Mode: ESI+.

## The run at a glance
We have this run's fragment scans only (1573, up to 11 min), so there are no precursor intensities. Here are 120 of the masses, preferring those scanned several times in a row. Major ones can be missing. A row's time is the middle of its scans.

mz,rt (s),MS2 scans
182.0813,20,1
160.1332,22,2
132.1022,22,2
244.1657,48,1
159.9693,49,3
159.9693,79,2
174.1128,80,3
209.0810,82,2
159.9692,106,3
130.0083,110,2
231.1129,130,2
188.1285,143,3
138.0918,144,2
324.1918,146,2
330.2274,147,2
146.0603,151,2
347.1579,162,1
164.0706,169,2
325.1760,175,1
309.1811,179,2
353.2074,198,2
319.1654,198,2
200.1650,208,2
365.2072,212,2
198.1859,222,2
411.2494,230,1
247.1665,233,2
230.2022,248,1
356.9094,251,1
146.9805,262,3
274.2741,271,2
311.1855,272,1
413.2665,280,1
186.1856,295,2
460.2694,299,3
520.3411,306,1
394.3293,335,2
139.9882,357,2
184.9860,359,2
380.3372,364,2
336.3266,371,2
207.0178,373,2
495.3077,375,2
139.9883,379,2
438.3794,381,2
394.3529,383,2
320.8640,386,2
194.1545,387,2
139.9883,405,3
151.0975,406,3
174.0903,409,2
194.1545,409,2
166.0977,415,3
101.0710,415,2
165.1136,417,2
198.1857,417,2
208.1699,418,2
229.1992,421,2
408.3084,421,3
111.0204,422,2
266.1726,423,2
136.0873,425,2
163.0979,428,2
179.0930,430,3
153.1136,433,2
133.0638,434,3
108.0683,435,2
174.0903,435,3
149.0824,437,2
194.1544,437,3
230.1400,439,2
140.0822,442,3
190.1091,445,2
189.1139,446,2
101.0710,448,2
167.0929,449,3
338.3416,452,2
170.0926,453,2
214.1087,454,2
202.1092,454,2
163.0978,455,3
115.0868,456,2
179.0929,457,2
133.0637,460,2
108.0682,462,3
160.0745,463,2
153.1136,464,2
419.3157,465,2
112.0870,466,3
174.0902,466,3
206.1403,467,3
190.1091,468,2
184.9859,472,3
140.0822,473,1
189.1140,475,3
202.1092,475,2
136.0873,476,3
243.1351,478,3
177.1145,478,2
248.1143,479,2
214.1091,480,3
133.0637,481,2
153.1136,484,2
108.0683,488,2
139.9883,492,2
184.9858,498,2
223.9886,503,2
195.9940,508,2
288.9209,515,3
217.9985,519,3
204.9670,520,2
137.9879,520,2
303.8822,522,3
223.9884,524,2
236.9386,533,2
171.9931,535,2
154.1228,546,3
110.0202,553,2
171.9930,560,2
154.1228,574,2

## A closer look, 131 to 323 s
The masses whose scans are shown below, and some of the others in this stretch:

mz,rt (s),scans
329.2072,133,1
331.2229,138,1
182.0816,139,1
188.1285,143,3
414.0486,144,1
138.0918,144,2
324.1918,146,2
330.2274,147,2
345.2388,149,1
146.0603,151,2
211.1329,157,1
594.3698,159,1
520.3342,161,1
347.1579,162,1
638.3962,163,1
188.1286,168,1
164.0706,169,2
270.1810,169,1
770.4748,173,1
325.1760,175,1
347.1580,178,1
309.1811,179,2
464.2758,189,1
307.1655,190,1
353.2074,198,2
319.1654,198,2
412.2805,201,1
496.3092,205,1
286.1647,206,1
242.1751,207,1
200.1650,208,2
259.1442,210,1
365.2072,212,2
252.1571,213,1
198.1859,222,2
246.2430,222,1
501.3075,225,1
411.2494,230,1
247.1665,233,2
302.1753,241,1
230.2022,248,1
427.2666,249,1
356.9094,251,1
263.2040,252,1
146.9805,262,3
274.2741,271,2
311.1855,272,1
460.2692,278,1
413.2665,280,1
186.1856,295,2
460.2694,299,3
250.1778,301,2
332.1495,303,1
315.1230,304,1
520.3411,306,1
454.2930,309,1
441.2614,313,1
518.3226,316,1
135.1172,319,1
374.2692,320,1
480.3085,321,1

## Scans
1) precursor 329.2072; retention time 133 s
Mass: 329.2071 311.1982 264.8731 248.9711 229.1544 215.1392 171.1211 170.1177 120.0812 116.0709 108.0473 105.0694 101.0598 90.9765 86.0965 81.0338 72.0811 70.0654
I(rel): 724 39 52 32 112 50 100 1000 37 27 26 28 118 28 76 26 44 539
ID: Ion C16H29N2O5+, likely [M+H]+ of C16H28N2O5; structure open. Confidence 0.88. Likely class: Carboxylic acids and derivatives.
Peak assignments:
m/z 70.0654 C4H8N+
m/z 72.0811 C4H10N+
m/z 86.0965 C5H12N+
m/z 101.0598 C5H9O2+
m/z 170.1177 C9H16NO2+ loss of C7H13NO3
m/z 215.1392 C10H19N2O3+ loss of C6H10O2
m/z 229.1544 C11H21N2O3+ loss of C5H8O2
m/z 329.2071 precursor

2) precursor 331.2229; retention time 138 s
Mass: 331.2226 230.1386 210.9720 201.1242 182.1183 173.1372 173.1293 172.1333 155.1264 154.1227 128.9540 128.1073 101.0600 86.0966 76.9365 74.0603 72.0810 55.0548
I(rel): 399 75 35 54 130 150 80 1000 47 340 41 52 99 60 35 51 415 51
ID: Ion C16H31N2O5+, likely [M+H]+ of C16H30N2O5; structure open. Confidence 0.93. Likely class: Carboxylic acids and derivatives.
Peak assignments:
m/z 55.0548 C4H7+
m/z 72.0810 C4H10N+
m/z 74.0603 C3H8NO+
m/z 86.0966 C5H12N+
m/z 101.0600 C5H9O2+
m/z 128.1073 C7H14NO+
m/z 154.1227 C9H16NO+ loss of C7H15NO4
m/z 172.1333 C9H18NO2+ loss of C7H13NO3
m/z 173.1293 C8H17N2O2+ loss of C8H14O3
m/z 182.1183 C10H16NO2+ loss of C6H15NO3
m/z 201.1242 C9H17N2O3+ loss of C7H14O2
m/z 230.1386 C11H20NO4+ loss of C5H11NO
m/z 331.2226 precursor

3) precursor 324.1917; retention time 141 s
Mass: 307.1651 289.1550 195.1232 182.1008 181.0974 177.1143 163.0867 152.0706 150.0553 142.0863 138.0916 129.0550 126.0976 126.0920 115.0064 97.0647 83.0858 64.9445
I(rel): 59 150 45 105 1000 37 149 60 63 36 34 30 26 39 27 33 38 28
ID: Ion formula C16H26N3O4+; adduct and structure open. Confidence 1.00.
Peak assignments:
m/z 150.0553 C8H8NO2+ loss of C8H18N2O2
m/z 152.0706 C8H10NO2+ loss of C8H16N2O2
m/z 163.0867 C9H11N2O+ loss of C7H15NO3
m/z 181.0974 C9H13N2O2+ loss of C7H13NO2
m/z 289.1550 C16H21N2O3+ loss of H2O + NH3
m/z 307.1651 C16H23N2O4+ loss of NH3

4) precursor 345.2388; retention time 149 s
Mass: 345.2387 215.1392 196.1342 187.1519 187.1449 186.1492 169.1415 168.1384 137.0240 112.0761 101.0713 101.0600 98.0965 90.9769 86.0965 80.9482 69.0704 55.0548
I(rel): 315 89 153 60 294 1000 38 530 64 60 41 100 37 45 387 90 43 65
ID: Ion C17H33N2O5+, likely [M+H]+ of C17H32N2O5; structure open. Confidence 0.92. Likely class: Carboxylic acids and derivatives.
Peak assignments:
m/z 55.0548 C4H7+
m/z 69.0704 C5H9+
m/z 86.0965 C5H12N+
m/z 101.0600 C5H9O2+
m/z 101.0713 C4H9N2O+
m/z 112.0761 C6H10NO+
m/z 137.0240 C7H5O3+
m/z 168.1384 C10H18NO+ loss of C7H15NO4
m/z 186.1492 C10H20NO2+ loss of C7H13NO3
m/z 187.1449 C9H19N2O2+ loss of C8H14O3
m/z 196.1342 C11H18NO2+ loss of C6H15NO3
m/z 215.1392 C10H19N2O3+ loss of C7H14O2
m/z 345.2387 precursor

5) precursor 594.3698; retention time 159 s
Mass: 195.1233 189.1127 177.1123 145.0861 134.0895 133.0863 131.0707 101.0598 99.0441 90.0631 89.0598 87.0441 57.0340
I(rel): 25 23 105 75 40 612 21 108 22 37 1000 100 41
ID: Ion C25H56NO14+, likely [M+NH4]+ of C25H52O14; structure open. Confidence 0.97. Likely class: Glycerolipids.
Peak assignments:
m/z 57.0340 C3H5O+
m/z 87.0441 C4H7O2+
m/z 89.0598 C4H9O2+
m/z 101.0598 C5H9O2+
m/z 133.0863 C6H13O3+
m/z 145.0861 C7H13O3+
m/z 177.1123 C8H17O4+
Chance of each structure for C25H52O14 [M+NH4]+:
7% OCCOCCOCCOCCOCCOCCOCC(O)COCCOCCOCCOCCOCCO (in silico)
5% OCCOCCOCCOCCOCCOCCOCCOCCOCCOCCOCCOCC(O)CO (in silico)
4% COC(O)COCCOCCOCCOCCOCCOCCOCCOCCOCCOCCOCCO
3% OCCOCCOCCOCCOCCOCCOCCOCC(O)COCCOCCOCCOCCO (in silico)
81% something else

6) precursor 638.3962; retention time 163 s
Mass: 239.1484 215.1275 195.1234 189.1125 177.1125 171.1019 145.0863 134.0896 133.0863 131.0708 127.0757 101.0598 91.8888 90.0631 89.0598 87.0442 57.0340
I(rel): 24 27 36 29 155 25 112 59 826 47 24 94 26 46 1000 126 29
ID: Ion C27H60NO15+, likely [M+NH4]+ of C27H56O15; structure open. Confidence 0.96. Likely class: Glycerolipids.
Peak assignments:
m/z 87.0442 C4H7O2+
m/z 89.0598 C4H9O2+
m/z 101.0598 C5H9O2+
m/z 131.0708 C6H11O3+
m/z 133.0863 C6H13O3+
m/z 145.0863 C7H13O3+
m/z 177.1125 C8H17O4+
Chance of each structure for C27H56O15 [M+NH4]+:
11% OCCOCCOCCOCCOCCOCCOCCOCCOCCOCCOCCOCOCCOCCO
10% OCCOCCOCCOCCOCCOCCOCC(O)COCCOCCOCCOCCOCCOCCO (in silico)
79% something else

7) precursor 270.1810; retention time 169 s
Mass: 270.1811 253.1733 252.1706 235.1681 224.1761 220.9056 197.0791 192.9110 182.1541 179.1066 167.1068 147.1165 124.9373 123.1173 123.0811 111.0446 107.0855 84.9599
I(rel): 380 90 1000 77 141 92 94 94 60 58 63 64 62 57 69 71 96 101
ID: Tentative composition C13H24N3O3+. Confidence 0.57.
Peak assignments:
m/z 107.0855 C8H11+ loss of C5H13N3O3
m/z 111.0446 C6H7O2+ loss of C7H17N3O
m/z 123.0811 C8H11O+ loss of C5H13N3O2
m/z 123.1173 C9H15+ loss of C4H9N3O3
m/z 147.1165 C11H15+ loss of C2H9N3O3
m/z 167.1068 C10H15O2+ loss of C3H9N3O
m/z 179.1066 C11H15O2+ loss of C2H9N3O
m/z 182.1541 C11H20NO+ loss of C2H4N2O2
m/z 224.1761 C12H22N3O+ loss of CH2O2
m/z 252.1706 C13H22N3O2+ loss of H2O
m/z 270.1811 precursor

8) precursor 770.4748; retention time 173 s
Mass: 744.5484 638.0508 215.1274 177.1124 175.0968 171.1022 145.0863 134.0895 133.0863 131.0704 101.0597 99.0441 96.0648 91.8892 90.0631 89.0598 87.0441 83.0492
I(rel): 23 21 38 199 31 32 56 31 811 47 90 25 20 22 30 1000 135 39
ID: Ion C33H72NO18+, likely [M+NH4]+ of C33H68O18; structure open. Confidence 0.90.
Peak assignments:
m/z 87.0441 C4H7O2+
m/z 89.0598 C4H9O2+
m/z 101.0597 C5H9O2+
m/z 131.0704 C6H11O3+
m/z 133.0863 C6H13O3+
m/z 145.0863 C7H13O3+
m/z 177.1124 C8H17O4+
Chance of each structure for C33H68O18 [M+NH4]+:
13% OCCOCCOCCOCCOCCOCC(COCCOCCOCCOCCOCCO)OCCOCCOCCOCCOCCO
87% something else

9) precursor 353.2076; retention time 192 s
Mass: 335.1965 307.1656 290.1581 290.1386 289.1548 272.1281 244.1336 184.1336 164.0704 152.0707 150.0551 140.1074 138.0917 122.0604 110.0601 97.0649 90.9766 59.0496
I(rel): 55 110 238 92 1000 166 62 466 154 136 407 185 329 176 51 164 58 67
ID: Tentative composition C18H29N2O5+. Confidence 0.56.
Peak assignments:
m/z 59.0496 C3H7O+
m/z 97.0649 C6H9O+
m/z 110.0601 C6H8NO+
m/z 122.0604 C7H8NO+
m/z 138.0917 C8H12NO+
m/z 140.1074 C8H14NO+
m/z 150.0551 C8H8NO2+
m/z 152.0707 C8H10NO2+
m/z 164.0704 C9H10NO2+ loss of C9H19NO3
m/z 184.1336 C10H18NO2+ loss of C8H11NO3
m/z 244.1336 C15H18NO2+
m/z 272.1281 C16H18NO3+
m/z 289.1548 C16H21N2O3+
m/z 290.1386 C16H20NO4+
m/z 307.1656 C16H23N2O4+ loss of C2H6O
m/z 335.1965 C18H27N2O4+ loss of H2O

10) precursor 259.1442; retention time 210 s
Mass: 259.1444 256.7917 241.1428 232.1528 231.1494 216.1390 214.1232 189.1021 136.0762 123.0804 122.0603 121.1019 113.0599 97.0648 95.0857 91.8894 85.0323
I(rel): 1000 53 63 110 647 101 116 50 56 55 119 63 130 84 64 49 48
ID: Ion formula C15H19N2O2+; adduct and structure open. Confidence 1.00.
Peak assignments:
m/z 95.0857 C7H11+ loss of C8H8N2O2
m/z 97.0648 C6H9O+ loss of C9H10N2O
m/z 113.0599 C6H9O2+ loss of C9H10N2
m/z 121.1019 C9H13+ loss of C6H6N2O2
m/z 122.0603 C7H8NO+ loss of C8H11NO
m/z 123.0804 C8H11O+ loss of C7H8N2O
m/z 136.0762 C8H10NO+ loss of C7H9NO
m/z 189.1021 C11H13N2O+ loss of C4H6O
m/z 214.1232 C14H16NO+ loss of CH3NO
m/z 216.1390 C14H18NO+ loss of HNCO
m/z 231.1494 C14H19N2O+ loss of CO
m/z 259.1444 precursor

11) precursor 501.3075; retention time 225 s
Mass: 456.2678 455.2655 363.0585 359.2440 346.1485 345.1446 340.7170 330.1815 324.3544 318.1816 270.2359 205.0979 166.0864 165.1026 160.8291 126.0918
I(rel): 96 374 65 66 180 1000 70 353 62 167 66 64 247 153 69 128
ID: Formula candidates: C27H41N4O5+, score 0.24. Neutral losses: C2H6O to 455.2655. By mass alone: 165.1026 C9H13N2O+, 126.0918 C7H12NO+.

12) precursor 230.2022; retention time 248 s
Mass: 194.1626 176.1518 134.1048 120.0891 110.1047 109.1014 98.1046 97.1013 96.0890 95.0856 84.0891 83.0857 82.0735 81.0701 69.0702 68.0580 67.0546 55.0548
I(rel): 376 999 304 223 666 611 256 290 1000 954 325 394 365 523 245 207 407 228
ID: Not annotated.

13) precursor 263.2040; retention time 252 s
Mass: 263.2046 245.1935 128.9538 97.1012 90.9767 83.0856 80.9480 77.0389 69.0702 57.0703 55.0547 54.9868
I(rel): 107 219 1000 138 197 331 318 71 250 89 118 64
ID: Ion formula C14H31O2S+; adduct and structure open. A better scan would help confirm this. Much of the strong signal is not assigned to this ion.

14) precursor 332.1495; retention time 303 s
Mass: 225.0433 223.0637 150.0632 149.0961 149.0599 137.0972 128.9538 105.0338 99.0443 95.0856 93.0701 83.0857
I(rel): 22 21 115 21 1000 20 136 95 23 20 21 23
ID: Best structure, with high confidence: Diethylene glycol dibenzoate, O=C(OCCOCCOC(=O)c1ccccc1)c1ccccc1 (C18H18O5, [M+NH4]+). Confidence 0.95. Likely class: Benzene and substituted derivatives.
Peak assignments:
m/z 105.0338 C7H5O+ benzoyl
m/z 149.0599 C9H9O2+ loss of C9H13NO3
Chance of each structure for C18H18O5 [M+NH4]+:
95% Diethylene glycol dibenzoate, O=C(OCCOCCOC(=O)c1ccccc1)c1ccccc1
5% something else

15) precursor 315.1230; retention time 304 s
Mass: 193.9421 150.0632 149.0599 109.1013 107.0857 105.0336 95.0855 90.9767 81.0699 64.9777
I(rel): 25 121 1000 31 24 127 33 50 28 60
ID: Comes out with scan 14, and together they fit one molecule, C18H18O5, as [M+NH4]+ there and [M+H]+ here. Likely Diethylene glycol dibenzoate, O=C(OCCOCCOC(=O)c1ccccc1)c1ccccc1 (C18H18O5, [M+H]+). Confidence 0.83.
Peak assignments:
m/z 105.0336 C7H5O+ benzoyl
m/z 149.0599 C9H9O2+ loss of C9H10O3
Chance of each structure for C18H18O5 [M+H]+:
83% Diethylene glycol dibenzoate, O=C(OCCOCCOC(=O)c1ccccc1)c1ccccc1
17% something else

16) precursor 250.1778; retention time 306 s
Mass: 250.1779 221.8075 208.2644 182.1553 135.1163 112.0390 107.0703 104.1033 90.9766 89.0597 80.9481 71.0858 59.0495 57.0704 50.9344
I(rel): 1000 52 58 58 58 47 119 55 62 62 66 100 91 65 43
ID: Ion formula C13H25NNaO2+; adduct and structure open. Another ion of the same compound would help confirm this. Confidence 0.96.
Peak assignments:
m/z 57.0704 C4H9+ loss of C9H16NNaO2
m/z 59.0495 C3H7O+ loss of C10H18NNaO
m/z 71.0858 C5H11+ loss of C8H14NNaO2
m/z 135.1163 C10H15+
m/z 250.1779 precursor

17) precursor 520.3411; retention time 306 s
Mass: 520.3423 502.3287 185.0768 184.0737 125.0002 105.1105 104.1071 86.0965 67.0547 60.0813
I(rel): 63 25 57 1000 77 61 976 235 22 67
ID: LPC 18:2, C26H50NO7P, [M+H]+; lysophosphatidylcholine by its class-specific fragments. The chain is known only by its carbons and double bonds.
Peak assignments:
m/z 60.0813 C3H10N+
m/z 86.0965 C5H12N+
m/z 104.1071 C5H14NO+
m/z 125.0002 C2H6O4P+
m/z 184.0737 C5H15NO4P+
m/z 520.3423 precursor

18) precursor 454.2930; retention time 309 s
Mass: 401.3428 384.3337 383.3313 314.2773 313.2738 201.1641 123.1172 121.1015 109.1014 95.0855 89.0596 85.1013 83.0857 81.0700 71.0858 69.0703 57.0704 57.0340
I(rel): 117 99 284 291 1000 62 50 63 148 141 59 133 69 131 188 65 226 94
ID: Level 3: LPE 16:0 | C21H44NO7P | [M+H]+. Branching and the place of the chain on the backbone are not determined.
Peak assignments:
m/z 57.0340 C3H5O+
m/z 57.0704 C4H9+
m/z 69.0703 C5H9+
m/z 71.0858 C5H11+
m/z 81.0700 C6H9+
m/z 83.0857 C6H11+
m/z 85.1013 C6H13+
m/z 89.0596 C4H9O2+
m/z 95.0855 C7H11+
m/z 109.1014 C8H13+
m/z 121.1015 C9H13+
m/z 123.1172 C9H15+
m/z 201.1641 C15H21+
m/z 313.2738 C19H37O3+ loss of C2H8NO4P

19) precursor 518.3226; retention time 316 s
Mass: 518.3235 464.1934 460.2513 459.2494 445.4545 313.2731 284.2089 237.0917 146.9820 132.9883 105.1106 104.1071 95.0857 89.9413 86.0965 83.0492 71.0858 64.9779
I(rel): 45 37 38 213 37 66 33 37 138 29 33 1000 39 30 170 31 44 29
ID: LPC 16:0, C24H50NO7P, [M+Na]+ (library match). The spectrum gives chain length, not branching or attachment site. Belongs to lysophosphatidylcholine.
Peak assignments:
m/z 71.0858 C5H11+
m/z 86.0965 C5H12N+
m/z 95.0857 C7H11+
m/z 104.1071 C5H14NO+
m/z 146.9820 C2H5NaO4P+
m/z 313.2731 C19H37O3+
m/z 459.2494 C21H41NaO7P+ loss of C3H9N
m/z 518.3235 precursor

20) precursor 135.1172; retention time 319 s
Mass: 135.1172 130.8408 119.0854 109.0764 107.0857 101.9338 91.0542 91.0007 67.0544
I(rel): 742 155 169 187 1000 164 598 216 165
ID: Ion formula C10H15+; adduct and structure open. Confidence 0.93.
Peak assignments:
m/z 67.0544 C5H7+ loss of C5H8
m/z 91.0542 C7H7+ loss of C3H8
m/z 107.0857 C8H11+ loss of C2H4
m/z 119.0854 C9H11+ loss of CH4
m/z 135.1172 precursor

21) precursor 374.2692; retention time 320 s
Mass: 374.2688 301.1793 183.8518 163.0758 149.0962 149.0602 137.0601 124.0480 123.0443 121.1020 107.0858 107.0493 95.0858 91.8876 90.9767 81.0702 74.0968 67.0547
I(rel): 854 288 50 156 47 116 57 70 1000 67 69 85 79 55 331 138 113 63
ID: Ion C23H36NO3+, likely [M+H]+ of C23H35NO3; structure open. Confidence 0.95. Likely class: Phenols.
Peak assignments:
m/z 67.0547 C5H7+
m/z 74.0968 C4H12N+
m/z 81.0702 C6H9+
m/z 95.0858 C7H11+
m/z 107.0493 C7H7O+
m/z 107.0858 C8H11+
m/z 121.1020 C9H13+
m/z 123.0443 C7H7O2+
m/z 137.0601 C8H9O2+
m/z 149.0602 C9H9O2+
m/z 149.0962 C10H13O+
m/z 163.0758 C10H11O2+
m/z 301.1793 C19H25O3+ loss of C4H11N
m/z 374.2688 precursor
Chance of each structure for C23H35NO3 [M+H]+:
20% CC(C)CNC(=O)C=CC=CCCCCCCCCc1ccc(O)c(O)c1 (in silico)
80% something else

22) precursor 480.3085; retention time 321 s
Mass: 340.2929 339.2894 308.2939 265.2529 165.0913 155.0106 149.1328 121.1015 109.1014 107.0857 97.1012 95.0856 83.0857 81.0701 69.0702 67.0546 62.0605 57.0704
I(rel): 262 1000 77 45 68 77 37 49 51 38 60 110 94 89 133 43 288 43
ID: LPE 18:1, C23H46NO7P, [M+H]+; lysophosphatidylethanolamine by its class-specific fragments. The chain is known only by its carbons and double bonds.
Peak assignments:
m/z 57.0704 C4H9+
m/z 62.0605 C2H8NO+
m/z 67.0546 C5H7+
m/z 69.0702 C5H9+
m/z 81.0701 C6H9+
m/z 83.0857 C6H11+
m/z 95.0856 C7H11+
m/z 97.1012 C7H13+
m/z 109.1014 C8H13+
m/z 121.1015 C9H13+
m/z 155.0106 C3H8O5P+
m/z 165.0913 C10H13O2+
m/z 265.2529 C18H33O+
m/z 339.2894 C21H39O3+ loss of C2H8NO4P

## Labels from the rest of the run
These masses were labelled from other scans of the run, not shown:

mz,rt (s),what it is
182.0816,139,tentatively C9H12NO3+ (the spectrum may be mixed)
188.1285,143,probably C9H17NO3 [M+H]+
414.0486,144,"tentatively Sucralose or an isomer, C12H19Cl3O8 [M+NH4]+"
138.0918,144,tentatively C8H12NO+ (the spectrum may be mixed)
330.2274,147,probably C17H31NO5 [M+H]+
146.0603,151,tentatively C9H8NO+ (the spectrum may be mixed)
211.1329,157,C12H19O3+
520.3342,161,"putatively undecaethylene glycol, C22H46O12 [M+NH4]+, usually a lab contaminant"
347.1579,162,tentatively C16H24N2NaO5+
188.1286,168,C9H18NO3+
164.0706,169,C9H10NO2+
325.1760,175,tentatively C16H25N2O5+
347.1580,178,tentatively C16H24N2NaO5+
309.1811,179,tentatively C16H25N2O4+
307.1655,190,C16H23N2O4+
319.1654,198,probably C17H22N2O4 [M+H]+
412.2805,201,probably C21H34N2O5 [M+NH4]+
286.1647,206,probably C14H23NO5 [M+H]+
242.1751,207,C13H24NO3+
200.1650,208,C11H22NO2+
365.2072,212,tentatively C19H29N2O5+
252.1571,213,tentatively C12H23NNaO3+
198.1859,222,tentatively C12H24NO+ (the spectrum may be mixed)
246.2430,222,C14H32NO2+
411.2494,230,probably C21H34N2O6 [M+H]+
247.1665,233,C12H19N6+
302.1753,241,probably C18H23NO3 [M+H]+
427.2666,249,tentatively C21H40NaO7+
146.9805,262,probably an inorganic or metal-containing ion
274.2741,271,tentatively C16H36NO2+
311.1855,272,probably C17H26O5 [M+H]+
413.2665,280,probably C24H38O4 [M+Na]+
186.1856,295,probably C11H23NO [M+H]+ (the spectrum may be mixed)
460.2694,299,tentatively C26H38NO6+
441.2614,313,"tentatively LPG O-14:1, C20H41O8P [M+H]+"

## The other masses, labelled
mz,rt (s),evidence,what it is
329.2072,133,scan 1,probably C16H28N2O5 [M+H]+
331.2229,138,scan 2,probably C16H30N2O5 [M+H]+
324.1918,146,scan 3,C16H26N3O4+
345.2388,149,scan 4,probably C17H32N2O5 [M+H]+
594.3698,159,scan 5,"probably C25H52O14 [M+NH4]+, in a PEG-type series, so probably a contaminant"
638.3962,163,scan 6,"probably C27H56O15 [M+NH4]+, in a PEG-type series, so probably a contaminant"
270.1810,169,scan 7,tentatively C13H24N3O3+
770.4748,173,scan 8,"probably C33H68O18 [M+NH4]+, in a PEG-type series, so probably a contaminant"
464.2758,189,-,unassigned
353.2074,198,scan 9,tentatively C18H29N2O5+
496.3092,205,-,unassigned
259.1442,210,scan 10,C15H19N2O2+
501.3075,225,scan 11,unassigned
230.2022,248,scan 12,unassigned
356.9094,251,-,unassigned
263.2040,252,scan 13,probably C14H31O2S+ (the spectrum may be mixed)
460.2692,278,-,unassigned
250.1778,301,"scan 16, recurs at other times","probably C13H25NNaO2+ (perhaps background, or a peak's tail)"
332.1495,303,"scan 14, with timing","probably [M+NH4]+ of the molecule that gives 315.1230 (likely Diethylene glycol dibenzoate), usually a lab contaminant"
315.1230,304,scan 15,"likely Diethylene glycol dibenzoate, C18H18O5 [M+H]+, usually a lab contaminant"
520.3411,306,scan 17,"LPC 18:2, C26H50NO7P [M+H]+"
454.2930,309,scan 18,"LPE 16:0, C21H44NO7P [M+H]+"
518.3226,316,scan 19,"putatively LPC 16:0, C24H50NO7P [M+Na]+"
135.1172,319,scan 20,C10H15+
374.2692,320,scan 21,probably C23H35NO3 [M+H]+
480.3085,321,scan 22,"LPE 18:1, C23H46NO7P [M+H]+"

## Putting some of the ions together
- At 304 s, 2 masses probably come from one molecule, likely Diethylene glycol dibenzoate (C18H18O5), usually a lab contaminant: 315.1230 [M+H]+ and 332.1495 [M+NH4]+.